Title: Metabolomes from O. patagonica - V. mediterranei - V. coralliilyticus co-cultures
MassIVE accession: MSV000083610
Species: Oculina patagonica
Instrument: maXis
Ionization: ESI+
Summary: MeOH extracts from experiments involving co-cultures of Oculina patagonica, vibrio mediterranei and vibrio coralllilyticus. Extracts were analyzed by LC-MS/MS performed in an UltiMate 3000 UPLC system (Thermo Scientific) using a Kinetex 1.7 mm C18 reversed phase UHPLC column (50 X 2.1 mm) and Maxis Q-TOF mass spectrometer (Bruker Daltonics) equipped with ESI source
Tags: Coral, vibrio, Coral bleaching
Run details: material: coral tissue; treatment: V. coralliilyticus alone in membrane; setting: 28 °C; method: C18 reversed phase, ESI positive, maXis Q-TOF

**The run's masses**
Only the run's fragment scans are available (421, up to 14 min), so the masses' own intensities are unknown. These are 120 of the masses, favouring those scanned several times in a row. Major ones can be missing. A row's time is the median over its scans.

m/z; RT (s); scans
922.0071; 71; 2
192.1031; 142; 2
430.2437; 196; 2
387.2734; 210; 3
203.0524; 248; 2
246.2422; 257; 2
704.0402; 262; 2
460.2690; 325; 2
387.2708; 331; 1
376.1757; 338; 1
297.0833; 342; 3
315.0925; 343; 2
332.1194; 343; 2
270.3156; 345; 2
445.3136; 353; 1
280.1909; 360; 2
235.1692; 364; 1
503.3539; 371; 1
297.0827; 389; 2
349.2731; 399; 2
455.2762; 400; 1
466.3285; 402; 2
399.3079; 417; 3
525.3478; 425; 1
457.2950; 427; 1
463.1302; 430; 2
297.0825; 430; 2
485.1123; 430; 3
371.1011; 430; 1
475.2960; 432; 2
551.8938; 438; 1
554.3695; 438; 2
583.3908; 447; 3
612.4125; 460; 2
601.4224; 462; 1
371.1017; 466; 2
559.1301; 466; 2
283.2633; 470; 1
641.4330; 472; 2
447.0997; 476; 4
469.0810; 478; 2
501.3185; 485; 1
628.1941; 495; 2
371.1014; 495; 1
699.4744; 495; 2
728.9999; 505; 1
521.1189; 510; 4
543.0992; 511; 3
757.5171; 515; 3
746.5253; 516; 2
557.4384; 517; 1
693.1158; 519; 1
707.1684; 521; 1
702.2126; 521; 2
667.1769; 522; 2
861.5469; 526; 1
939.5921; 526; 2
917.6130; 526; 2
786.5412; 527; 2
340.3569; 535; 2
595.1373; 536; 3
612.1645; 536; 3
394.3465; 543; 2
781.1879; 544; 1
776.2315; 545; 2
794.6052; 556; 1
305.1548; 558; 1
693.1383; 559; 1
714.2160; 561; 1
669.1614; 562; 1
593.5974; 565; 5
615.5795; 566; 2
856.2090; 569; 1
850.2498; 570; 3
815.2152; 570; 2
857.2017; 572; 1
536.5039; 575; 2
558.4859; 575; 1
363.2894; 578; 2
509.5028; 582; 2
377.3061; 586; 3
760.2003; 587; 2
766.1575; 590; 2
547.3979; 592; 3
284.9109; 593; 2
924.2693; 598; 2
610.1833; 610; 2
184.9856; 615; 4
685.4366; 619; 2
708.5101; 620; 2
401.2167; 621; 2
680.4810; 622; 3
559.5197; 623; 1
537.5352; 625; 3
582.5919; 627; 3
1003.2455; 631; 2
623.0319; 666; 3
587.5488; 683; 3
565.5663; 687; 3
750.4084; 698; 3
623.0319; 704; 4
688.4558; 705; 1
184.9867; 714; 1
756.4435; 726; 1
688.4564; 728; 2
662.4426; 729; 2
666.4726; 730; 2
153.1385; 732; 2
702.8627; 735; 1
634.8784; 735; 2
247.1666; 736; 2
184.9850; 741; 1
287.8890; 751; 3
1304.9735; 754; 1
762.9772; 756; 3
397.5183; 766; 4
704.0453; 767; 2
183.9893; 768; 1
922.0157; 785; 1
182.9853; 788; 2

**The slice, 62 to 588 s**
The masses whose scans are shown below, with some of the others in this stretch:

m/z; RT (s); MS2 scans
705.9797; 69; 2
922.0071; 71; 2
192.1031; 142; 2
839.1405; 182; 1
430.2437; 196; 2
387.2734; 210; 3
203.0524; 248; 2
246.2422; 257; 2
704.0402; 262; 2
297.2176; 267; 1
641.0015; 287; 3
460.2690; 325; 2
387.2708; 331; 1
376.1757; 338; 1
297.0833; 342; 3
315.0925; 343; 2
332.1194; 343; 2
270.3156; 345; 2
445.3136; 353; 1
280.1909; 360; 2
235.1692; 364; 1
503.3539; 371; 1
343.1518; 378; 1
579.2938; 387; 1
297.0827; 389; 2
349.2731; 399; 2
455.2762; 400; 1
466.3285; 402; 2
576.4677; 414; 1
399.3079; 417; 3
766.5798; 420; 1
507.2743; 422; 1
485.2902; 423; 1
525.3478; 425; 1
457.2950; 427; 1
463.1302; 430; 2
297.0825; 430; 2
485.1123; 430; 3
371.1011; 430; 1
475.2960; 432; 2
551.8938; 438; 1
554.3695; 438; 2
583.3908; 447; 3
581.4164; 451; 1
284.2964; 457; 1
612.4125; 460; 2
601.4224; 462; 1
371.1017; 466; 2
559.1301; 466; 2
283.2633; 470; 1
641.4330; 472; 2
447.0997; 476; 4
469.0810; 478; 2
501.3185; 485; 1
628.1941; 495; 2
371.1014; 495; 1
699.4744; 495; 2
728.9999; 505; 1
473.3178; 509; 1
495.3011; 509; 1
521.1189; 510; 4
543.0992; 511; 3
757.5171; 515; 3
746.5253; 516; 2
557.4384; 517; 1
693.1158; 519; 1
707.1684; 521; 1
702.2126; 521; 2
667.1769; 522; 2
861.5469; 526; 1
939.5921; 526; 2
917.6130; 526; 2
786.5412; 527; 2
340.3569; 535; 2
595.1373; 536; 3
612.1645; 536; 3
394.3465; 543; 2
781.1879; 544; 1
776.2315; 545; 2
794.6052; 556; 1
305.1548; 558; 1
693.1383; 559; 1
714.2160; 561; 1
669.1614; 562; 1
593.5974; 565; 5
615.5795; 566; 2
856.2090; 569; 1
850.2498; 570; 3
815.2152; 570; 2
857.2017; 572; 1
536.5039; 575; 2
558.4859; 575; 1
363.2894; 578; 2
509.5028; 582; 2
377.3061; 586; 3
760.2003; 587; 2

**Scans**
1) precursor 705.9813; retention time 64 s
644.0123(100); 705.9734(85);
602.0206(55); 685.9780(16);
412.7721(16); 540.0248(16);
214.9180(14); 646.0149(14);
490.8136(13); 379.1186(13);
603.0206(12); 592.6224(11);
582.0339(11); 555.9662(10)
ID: Formula only (level 4): C19H22FNO20S2, [M+K]+.
Peak assignments: 705.9734 = precursor; 685.9780 = C19H21KNO20S2+ (HF lost); 602.0206 = C17H22FKNO17S+ (C2O3S lost)

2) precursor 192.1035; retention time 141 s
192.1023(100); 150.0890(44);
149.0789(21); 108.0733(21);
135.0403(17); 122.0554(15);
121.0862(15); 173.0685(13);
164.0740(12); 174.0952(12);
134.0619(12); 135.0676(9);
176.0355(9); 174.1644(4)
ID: Composition C11H14NO2+; not identified further. A better scan would help confirm this. Much of the strong signal is not assigned to this ion.

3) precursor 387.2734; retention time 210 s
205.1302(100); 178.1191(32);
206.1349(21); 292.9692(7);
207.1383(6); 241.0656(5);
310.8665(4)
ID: Composition C20H36N4NaO2+; not identified further. Confidence 0.98.
Peak assignments: 205.1302 = C10H18N2NaO+ (C10H18N2O lost)

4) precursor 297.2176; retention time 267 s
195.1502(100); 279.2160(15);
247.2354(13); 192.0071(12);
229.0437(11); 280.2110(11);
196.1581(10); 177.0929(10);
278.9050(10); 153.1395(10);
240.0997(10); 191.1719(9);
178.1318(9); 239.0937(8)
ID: Likely formula C16H28N2O3 ([M+H]+, ion C16H29N2O3+). A better scan would help confirm this. Confidence 0.73.
Peak assignments: 195.1502 = C11H19N2O+ (C5H10O2 lost); 153.1395 = C9H17N2+ (C7H12O3 lost)

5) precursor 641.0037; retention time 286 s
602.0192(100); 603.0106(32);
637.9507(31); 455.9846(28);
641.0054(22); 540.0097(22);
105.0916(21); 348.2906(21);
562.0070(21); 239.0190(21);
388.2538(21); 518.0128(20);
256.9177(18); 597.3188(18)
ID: By mass alone: 105.0916 C5H13O2+. No formula scored well. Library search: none.

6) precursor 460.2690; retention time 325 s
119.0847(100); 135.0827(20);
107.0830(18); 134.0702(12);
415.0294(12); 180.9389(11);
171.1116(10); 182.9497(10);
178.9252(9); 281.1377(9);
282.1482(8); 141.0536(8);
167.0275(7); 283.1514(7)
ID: Composition C26H38NO6+; not identified further. Confidence 0.92.
Peak assignments: 282.1482 = C18H20NO2+ (C8H18O4 lost); 281.1377 = C15H21O5+ (C11H17NO lost); 141.0536 = C7H9O3+; 119.0847 = C9H11+

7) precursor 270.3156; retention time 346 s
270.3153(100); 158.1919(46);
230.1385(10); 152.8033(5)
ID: Composition C18H40N+; not identified further. Confidence 0.99.
Peak assignments: 270.3153 = precursor; 158.1919 = C10H24N+ (C8H16 lost)

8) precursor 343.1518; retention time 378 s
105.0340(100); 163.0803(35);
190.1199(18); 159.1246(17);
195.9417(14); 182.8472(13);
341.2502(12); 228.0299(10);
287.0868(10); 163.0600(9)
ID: Likely Di(propylene glycol) dibenzoate, CC(COCC(C)OC(=O)c1ccccc1)OC(=O)c1ccccc1 (C20H22O5, [M+H]+).

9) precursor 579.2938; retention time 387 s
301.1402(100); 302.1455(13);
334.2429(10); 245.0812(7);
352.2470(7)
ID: Composition C32H44NaO8+; not identified further. Confidence 0.91.
Peak assignments: 301.1402 = C16H22NaO4+; 245.0812 = C14H13O4+

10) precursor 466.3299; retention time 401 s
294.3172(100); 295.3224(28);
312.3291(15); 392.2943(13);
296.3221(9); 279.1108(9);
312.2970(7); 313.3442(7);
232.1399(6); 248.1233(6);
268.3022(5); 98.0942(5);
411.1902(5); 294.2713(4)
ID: Likely formula C23H48NO6P ([M+H]+, ion C23H49NO6P+). Confidence 0.93.
Peak assignments: 392.2943 = C20H43NO4P+ (C3H6O2 lost); 313.3442 = C21H45O+ (C2H4NO5P lost); 312.3291 = C20H42NO+ (C3H7O5P lost); 294.3172 = C20H40N+ (C3H9O6P lost); 268.3022 = C18H38N+ (C5H11O6P lost)
Candidates for C23H48NO6P [M+H]+, with the chance of each: CCCCCCCCC=CCCCCCCCCNCCOP(=O)(O)OCC(O)CO (in silico) 9%; not listed 91%

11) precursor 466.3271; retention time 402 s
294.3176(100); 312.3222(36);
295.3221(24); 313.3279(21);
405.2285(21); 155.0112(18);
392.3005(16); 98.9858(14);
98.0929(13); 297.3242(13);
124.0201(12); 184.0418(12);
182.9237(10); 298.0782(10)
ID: Probably LPE O-18:1, C23H48NO6P, as [M+H]+.

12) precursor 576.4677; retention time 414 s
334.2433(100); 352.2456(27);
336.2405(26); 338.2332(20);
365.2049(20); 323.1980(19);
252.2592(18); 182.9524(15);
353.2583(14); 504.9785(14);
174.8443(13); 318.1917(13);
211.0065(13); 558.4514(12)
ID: Ion formula probably C32H66NO5S+.

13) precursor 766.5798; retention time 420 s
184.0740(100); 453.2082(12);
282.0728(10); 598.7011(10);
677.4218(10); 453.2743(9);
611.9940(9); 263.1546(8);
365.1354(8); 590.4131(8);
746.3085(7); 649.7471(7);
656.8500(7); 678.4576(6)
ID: Ion formula probably C44H81NO7P+. A better scan would help confirm this. Confidence 0.88.
Peak assignments: 453.2743 = C25H42O5P+; 282.0728 = C9H17NO7P+; 184.0740 = C5H15NO4P+

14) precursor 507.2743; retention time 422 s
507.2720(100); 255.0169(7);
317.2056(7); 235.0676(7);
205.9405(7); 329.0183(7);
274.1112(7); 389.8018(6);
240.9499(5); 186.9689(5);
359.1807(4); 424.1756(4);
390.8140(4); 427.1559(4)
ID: Ion formula probably C29H40NaO6+. Another ion of the same compound would help confirm this.

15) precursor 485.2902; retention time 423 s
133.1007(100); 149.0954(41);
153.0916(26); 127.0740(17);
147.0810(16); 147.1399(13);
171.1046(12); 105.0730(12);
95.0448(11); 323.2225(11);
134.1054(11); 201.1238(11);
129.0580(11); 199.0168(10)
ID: [M+H]+ of C29H40O6: CCCc1ccc(C2OC(C(O)CO)C3OC(c4ccc(CCC)cc4)OC(CCC)C3O2)cc1. Confidence 0.90.
Peak assignments: 323.2225 = C19H31O4+ (C10H10O2 lost); 153.0916 = C9H13O2+; 149.0954 = C10H13O+; 147.0810 = C10H11O+; 133.1007 = C10H13+
Candidates for C29H40O6 [M+H]+, with the chance of each: CCCc1ccc(C2OC(C(O)CO)C3OC(c4ccc(CCC)cc4)OC(CCC)C3O2)cc1 90%; not listed 10%

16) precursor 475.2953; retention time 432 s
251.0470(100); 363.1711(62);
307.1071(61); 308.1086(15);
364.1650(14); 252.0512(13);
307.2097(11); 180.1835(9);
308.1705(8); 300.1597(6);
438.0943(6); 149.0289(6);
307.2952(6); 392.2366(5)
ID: Likely formula C28H43O4P ([M+H]+, ion C28H44O4P+). Confidence 0.85.
Peak assignments: 363.1711 = C20H28O4P+ (C8H16 lost); 307.1071 = C16H20O4P+ (C12H24 lost); 251.0470 = C12H12O4P+

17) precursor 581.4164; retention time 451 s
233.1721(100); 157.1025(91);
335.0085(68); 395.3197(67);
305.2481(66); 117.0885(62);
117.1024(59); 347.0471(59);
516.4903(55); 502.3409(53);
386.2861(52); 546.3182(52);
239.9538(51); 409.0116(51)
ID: By mass alone: 157.1025 C12H13+, 117.1024 C5H13N2O+. No formula scored well. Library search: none.

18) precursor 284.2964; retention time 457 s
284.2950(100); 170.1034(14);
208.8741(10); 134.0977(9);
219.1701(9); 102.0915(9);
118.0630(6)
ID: Ion formula probably C18H38NO+. A better scan would help confirm this.

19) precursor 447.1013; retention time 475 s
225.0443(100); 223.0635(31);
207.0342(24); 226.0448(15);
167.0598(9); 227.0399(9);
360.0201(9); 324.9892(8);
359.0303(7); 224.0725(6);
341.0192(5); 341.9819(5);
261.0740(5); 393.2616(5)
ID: Likely siloxane background ion. Confidence 0.95.

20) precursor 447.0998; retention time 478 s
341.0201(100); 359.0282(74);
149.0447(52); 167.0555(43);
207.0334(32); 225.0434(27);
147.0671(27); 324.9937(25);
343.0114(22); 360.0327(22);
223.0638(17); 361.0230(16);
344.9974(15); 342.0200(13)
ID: Likely siloxane background ion. Confidence 0.95.

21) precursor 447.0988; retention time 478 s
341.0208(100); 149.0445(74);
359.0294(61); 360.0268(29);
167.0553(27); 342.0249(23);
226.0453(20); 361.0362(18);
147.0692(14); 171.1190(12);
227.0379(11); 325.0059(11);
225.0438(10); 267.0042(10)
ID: Likely siloxane background ion. A better scan would help confirm this. Confidence 0.93.

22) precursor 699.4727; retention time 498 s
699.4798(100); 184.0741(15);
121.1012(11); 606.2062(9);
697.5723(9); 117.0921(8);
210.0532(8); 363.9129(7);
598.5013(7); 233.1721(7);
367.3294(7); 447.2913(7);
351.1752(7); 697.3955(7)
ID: By mass alone: 121.1012 C9H13+, 117.0921 C6H13O2+. No formula scored well. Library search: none.

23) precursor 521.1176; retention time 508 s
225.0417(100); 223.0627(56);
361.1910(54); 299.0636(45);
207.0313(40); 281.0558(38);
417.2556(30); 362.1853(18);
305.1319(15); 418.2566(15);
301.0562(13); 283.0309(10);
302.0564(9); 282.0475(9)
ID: Likely siloxane background ion. A better scan would help confirm this. Confidence 0.93.

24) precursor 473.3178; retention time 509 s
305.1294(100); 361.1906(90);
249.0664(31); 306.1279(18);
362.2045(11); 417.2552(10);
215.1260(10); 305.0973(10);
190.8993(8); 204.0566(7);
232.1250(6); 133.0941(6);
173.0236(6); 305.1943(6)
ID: Likely formula C29H45O3P ([M+H]+, ion C29H46O3P+). Confidence 0.90. Class: Benzene and substituted derivatives.
Peak assignments: 417.2552 = C25H38O3P+ (C4H8 lost); 361.1906 = C21H30O3P+ (C8H16 lost); 305.1294 = C17H22O3P+ (C12H24 lost); 249.0664 = C13H14O3P+
Candidates for C29H45O3P [M+H]+, with the chance of each: CC(C)(C)c1ccc(OP(C)(=O)Oc2ccc(C(C)(C)C)cc2C(C)(C)C)c(C(C)(C)C)c1 25%; bis(2,4-ditert-butylphenyl) methyl phosphite, COP(Oc1ccc(C(C)(C)C)cc1C(C)(C)C)Oc1ccc(C(C)(C)C)cc1C(C)(C)C 14%; Cc1cc(C(C)(C)C)c(OP(O)Oc2ccc(C(C)(C)C)cc2C(C)(C)C)c(C(C)(C)C)c1 11%; not listed 50%

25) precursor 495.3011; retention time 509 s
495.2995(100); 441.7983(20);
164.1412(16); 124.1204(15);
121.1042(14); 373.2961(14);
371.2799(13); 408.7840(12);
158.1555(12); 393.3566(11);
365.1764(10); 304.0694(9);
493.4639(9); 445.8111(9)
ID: Appears at about the same time as scan 24, and together they fit one molecule, C29H45O3P, as [M+H]+ there and [M+Na]+ here. So this ion is probably C29H45NaO3P+.

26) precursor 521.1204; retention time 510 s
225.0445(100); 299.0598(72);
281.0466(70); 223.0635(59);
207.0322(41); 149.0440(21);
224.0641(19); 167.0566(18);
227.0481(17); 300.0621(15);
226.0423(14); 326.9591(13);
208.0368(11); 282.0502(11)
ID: Likely siloxane background ion. Confidence 0.95.

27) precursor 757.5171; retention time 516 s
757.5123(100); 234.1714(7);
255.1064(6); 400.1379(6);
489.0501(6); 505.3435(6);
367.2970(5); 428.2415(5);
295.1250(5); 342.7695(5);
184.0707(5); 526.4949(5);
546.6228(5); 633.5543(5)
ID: Ion formula probably C40H74N2O9P+. A better scan would help confirm this.

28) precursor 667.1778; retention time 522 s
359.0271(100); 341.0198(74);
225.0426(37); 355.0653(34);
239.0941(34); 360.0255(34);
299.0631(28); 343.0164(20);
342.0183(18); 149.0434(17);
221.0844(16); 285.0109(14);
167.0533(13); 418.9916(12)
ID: Likely siloxane background ion. Confidence 0.95.

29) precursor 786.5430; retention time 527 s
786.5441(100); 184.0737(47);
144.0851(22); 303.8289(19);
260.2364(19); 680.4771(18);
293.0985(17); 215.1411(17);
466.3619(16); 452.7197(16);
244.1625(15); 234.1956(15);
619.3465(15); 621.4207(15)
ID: Ion formula probably C44H78NNaO7P+. Another ion of the same compound would help confirm this.

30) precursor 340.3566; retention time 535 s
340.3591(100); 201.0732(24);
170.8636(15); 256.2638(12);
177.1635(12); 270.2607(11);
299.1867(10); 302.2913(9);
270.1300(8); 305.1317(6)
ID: Ion formula probably C22H46NO+. A better scan would help confirm this.

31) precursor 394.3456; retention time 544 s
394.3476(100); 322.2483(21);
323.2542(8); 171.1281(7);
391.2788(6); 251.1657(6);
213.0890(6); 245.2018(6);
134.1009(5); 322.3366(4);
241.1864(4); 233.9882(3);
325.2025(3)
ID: Ion formula probably C28H44N+.

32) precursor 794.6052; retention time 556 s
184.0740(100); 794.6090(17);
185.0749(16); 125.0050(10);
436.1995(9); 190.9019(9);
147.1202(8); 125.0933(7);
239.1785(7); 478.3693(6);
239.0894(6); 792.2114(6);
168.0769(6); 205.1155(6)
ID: [M+H]+ of PC O-38:5, C46H84NO7P (rule-based lipid annotation).
Peak assignments: 794.6090 = precursor; 478.3693 = C25H53NO5P+; 184.0740 = C5H15NO4P+

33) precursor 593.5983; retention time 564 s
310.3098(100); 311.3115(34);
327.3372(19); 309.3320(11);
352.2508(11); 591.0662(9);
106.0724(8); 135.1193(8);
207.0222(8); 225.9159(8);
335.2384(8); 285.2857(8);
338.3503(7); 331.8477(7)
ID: Likely formula C38H76N2O2 ([M+H]+, ion C38H77N2O2+). Confidence 0.82.
Peak assignments: 327.3372 = C20H43N2O+; 310.3098 = C20H40NO+
Candidates for C38H76N2O2 [M+H]+, with the chance of each: CCCCCCCCCCCCCCCCCC(=O)NCCNC(=O)CCCCCCCCCCCCCCCCC 43%; CC(C)CCCCCCCCCCCCCCC(=O)NCCNC(=O)CCCCCCCCCCCCCCC(C)C 8%; not listed 49%

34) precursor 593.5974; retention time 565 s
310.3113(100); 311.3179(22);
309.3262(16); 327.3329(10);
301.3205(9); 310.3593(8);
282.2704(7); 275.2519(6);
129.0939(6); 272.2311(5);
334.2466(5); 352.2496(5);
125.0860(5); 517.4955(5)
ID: Likely formula C38H76N2O2 ([M+H]+, ion C38H77N2O2+). Confidence 0.83.
Peak assignments: 310.3113 = C20H40NO+; 309.3262 = C20H41N2+; 301.3205 = C18H41N2O+
Candidates for C38H76N2O2 [M+H]+, with the chance of each: CCCCCCCCCCCCCCCCCC(=O)NCCNC(=O)CCCCCCCCCCCCCCCCC 38%; CC(C)CCCCCCCCCCCCCCC(=O)NCCNC(=O)CCCCCCCCCCCCCCC(C)C 9%; not listed 53%

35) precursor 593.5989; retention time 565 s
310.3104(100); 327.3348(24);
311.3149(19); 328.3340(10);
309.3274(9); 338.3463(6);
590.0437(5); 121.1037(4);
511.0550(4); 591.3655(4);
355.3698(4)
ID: Likely formula C38H76N2O2 ([M+H]+, ion C38H77N2O2+). A better scan would help confirm this. Confidence 0.77.
Peak assignments: 355.3698 = C22H47N2O+; 327.3348 = C20H43N2O+; 310.3104 = C20H40NO+; 309.3274 = C20H41N2+
Candidates for C38H76N2O2 [M+H]+, with the chance of each: CCCCCCCCCCCCCCCCCC(=O)NCCNC(=O)CCCCCCCCCCCCCCCCC 28%; CC(C)CCCCCCCCCCCCCCC(=O)NCCNC(=O)CCCCCCCCCCCCCCC(C)C 7%; not listed 65%

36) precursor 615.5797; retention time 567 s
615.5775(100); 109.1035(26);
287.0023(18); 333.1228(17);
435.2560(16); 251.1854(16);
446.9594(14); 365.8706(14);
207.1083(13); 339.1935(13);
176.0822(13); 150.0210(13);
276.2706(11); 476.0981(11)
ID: Appears at about the same time as scan 33, and together they fit one molecule, C38H76N2O2, as [M+H]+ there and [M+Na]+ here. The ion is then C38H76N2NaO2+.

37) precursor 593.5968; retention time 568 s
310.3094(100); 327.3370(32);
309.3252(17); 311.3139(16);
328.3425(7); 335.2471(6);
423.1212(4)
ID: Likely CCCCCCCCCCCCCCCCCC(=O)NCCNC(=O)CCCCCCCCCCCCCCCCC or a close isomer (C38H76N2O2, [M+H]+). Confidence 0.73. Class: Fatty Acyls.
Peak assignments: 327.3370 = C20H43N2O+; 310.3094 = C20H40NO+; 309.3252 = C20H41N2+

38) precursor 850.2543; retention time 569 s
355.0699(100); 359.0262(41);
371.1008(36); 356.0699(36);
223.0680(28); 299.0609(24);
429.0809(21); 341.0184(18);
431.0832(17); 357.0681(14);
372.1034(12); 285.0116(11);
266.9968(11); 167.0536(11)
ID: Likely siloxane background ion. Confidence 0.95.

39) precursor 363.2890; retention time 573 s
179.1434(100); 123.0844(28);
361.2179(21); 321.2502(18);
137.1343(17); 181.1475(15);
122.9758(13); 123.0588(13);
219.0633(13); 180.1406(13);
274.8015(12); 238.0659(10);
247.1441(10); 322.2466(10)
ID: Ion formula probably C23H39O3+. Much of the strong signal is not assigned to this ion.

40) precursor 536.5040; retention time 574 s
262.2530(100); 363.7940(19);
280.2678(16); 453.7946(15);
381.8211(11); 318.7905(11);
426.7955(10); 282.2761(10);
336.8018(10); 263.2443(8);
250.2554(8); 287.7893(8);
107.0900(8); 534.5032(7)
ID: Probably Cer 34:2;O2, C34H65NO3, as [M+H]+. Confidence 0.75.
Peak assignments: 262.2530 = C18H32N+

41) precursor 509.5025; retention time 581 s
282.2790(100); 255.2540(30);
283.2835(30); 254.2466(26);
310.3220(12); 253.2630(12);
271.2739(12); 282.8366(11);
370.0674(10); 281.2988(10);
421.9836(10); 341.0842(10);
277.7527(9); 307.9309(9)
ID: Likely N-[2-(tetradecanoylamino)ethyl]hexadecanamide, CCCCCCCCCCCCCCCC(=O)NCCNC(=O)CCCCCCCCCCCCC or a close isomer (C32H64N2O2, [M+H]+). Confidence 0.74. Class: Fatty Acyls. A better scan would help confirm this.
Peak assignments: 282.2790 = C18H36NO+; 271.2739 = C16H35N2O+; 254.2466 = C16H32NO+; 253.2630 = C16H33N2+

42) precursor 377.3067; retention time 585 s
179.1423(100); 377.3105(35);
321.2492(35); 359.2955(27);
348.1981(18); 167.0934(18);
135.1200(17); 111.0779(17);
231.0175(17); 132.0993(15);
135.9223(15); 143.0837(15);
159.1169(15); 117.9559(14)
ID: Ion formula probably C24H41O3+. A better scan would help confirm this. Much of the strong signal is not assigned to this ion.

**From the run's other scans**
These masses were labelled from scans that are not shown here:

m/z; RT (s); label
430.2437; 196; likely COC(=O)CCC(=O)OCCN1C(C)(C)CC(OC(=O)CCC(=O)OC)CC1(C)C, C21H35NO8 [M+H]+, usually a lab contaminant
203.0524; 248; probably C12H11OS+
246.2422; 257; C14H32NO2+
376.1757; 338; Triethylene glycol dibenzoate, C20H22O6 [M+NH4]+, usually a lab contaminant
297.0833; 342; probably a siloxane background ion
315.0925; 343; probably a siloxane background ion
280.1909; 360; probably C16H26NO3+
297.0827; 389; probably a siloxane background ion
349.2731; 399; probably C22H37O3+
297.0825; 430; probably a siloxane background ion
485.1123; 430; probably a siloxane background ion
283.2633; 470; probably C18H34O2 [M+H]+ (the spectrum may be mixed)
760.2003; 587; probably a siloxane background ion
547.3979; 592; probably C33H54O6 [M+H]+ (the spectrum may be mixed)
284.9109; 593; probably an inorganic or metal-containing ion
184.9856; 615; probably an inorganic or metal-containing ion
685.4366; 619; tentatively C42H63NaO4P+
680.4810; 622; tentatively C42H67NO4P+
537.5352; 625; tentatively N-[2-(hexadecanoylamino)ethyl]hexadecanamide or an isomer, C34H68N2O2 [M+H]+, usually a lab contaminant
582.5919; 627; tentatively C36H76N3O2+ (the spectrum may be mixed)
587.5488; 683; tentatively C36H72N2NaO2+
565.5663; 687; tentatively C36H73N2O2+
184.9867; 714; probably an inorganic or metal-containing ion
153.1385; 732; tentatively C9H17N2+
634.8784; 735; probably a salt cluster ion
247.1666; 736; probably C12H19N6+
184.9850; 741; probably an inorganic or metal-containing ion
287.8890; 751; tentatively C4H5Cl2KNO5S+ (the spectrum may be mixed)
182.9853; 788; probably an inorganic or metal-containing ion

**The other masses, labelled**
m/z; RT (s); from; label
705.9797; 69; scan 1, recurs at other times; probably C19H22FNO20S2 [M+K]+ (perhaps background, or a peak's tail)
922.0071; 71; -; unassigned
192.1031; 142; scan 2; probably C11H14NO2+ (the spectrum may be mixed)
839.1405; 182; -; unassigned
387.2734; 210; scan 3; C20H36N4NaO2+
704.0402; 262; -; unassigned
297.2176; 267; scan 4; probably C16H28N2O3 [M+H]+
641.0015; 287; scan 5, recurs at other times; unassigned (perhaps background, or a peak's tail)
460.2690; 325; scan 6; C26H38NO6+
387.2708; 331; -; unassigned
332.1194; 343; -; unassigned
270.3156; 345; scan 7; C18H40N+
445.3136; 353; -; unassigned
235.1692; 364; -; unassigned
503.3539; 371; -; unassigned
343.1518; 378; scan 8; likely Di(propylene glycol) dibenzoate, C20H22O5 [M+H]+, usually a lab contaminant
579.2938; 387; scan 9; C32H44NaO8+
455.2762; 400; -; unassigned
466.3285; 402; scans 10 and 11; likely LPE O-18:1, C23H48NO6P [M+H]+
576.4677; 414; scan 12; tentatively C32H66NO5S+
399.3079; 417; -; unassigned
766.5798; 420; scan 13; tentatively C44H81NO7P+
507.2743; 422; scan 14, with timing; probably [M+Na]+ of the molecule that gives 485.2902 (C29H40O6)
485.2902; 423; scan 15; CCCc1ccc(C2OC(C(O)CO)C3OC(c4ccc(CCC)cc4)OC(CCC)C3O2)cc1, C29H40O6 [M+H]+
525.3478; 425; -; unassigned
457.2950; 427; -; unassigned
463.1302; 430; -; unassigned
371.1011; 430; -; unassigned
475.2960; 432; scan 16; probably C28H43O4P [M+H]+
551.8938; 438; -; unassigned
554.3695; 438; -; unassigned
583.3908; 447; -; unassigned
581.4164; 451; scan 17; unassigned
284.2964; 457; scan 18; tentatively C18H38NO+
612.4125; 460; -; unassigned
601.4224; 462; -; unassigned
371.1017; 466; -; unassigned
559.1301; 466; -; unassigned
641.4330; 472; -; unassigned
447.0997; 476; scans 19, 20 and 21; probably a siloxane background ion
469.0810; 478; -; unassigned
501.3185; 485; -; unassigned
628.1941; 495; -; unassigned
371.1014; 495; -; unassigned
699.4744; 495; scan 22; unassigned
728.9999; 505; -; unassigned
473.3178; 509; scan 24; probably C29H45O3P [M+H]+
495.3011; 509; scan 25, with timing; probably [M+Na]+ of the molecule that gives 473.3178 (C29H45O3P)
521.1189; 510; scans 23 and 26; probably a siloxane background ion
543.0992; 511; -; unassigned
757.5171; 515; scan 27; tentatively C40H74N2O9P+
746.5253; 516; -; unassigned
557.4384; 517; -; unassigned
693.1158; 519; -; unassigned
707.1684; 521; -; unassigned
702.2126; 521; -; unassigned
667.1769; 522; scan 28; probably a siloxane background ion
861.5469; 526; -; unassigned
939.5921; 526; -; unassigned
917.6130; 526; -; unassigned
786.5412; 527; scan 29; tentatively C44H78NNaO7P+
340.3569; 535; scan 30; tentatively C22H46NO+
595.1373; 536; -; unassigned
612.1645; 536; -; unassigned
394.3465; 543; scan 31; tentatively C28H44N+
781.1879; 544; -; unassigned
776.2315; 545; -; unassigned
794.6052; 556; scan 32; PC O-38:5, C46H84NO7P [M+H]+
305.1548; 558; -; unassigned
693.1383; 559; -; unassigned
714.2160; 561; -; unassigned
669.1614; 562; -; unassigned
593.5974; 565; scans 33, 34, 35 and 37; likely CCCCCCCCCCCCCCCCCC(=O)NCCNC(=O)CCCCCCCCCCCCCCCCC or an isomer, C38H76N2O2 [M+H]+, usually a lab contaminant
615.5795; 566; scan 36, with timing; probably [M+Na]+ of the molecule that gives 593.5974 (C38H76N2O2), usually a lab contaminant
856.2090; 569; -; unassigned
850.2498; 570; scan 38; probably a siloxane background ion
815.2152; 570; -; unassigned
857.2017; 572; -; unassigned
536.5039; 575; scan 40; likely Cer 34:2;O2, C34H65NO3 [M+H]+
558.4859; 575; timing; probably [M+Na]+ of the molecule that gives 536.5039 (likely Cer 34:2;O2)
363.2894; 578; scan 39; tentatively C23H39O3+ (the spectrum may be mixed)
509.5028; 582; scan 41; likely N-[2-(tetradecanoylamino)ethyl]hexadecanamide or an isomer, C32H64N2O2 [M+H]+, usually a lab contaminant
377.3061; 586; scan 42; tentatively C24H41O3+ (the spectrum may be mixed)
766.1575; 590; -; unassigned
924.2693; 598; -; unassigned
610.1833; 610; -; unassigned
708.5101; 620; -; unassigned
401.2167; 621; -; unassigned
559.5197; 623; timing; probably [M+Na]+ of the molecule that gives 537.5352 (tentatively N-[2-(hexadecanoylamino)ethyl]hexadecanamide or an isomer), usually a lab contaminant
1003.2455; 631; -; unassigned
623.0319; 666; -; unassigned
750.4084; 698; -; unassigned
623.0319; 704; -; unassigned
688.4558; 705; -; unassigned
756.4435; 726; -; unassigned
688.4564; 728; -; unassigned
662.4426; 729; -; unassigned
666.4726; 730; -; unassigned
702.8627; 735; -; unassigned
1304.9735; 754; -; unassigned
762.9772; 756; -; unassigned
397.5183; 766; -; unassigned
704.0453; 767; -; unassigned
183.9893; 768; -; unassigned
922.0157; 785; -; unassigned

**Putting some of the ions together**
- At 423 s, 2 masses probably come from one molecule, CCCc1ccc(C2OC(C(O)CO)C3OC(c4ccc(CCC)cc4)OC(CCC)C3O2)cc1 (C29H40O6): 485.2902 [M+H]+ and 507.2743 [M+Na]+.
- At 509 s, 2 masses probably come from one molecule, C29H45O3P: 473.3178 [M+H]+ and 495.3011 [M+Na]+.
- At 565 s, 2 masses probably come from one molecule, likely CCCCCCCCCCCCCCCCCC(=O)NCCNC(=O)CCCCCCCCCCCCCCCCC or an isomer (C38H76N2O2), usually a lab contaminant: 593.5974 [M+H]+ and 615.5795 [M+Na]+.
- At 575 s, 2 masses probably come from one molecule, likely Cer 34:2;O2 (C34H65NO3): 536.5039 [M+H]+ and 558.4859 [M+Na]+.
- At 625 s, 2 masses probably come from one molecule, tentatively N-[2-(hexadecanoylamino)ethyl]hexadecanamide or an isomer (C34H68N2O2), usually a lab contaminant: 537.5352 [M+H]+ and 559.5197 [M+Na]+.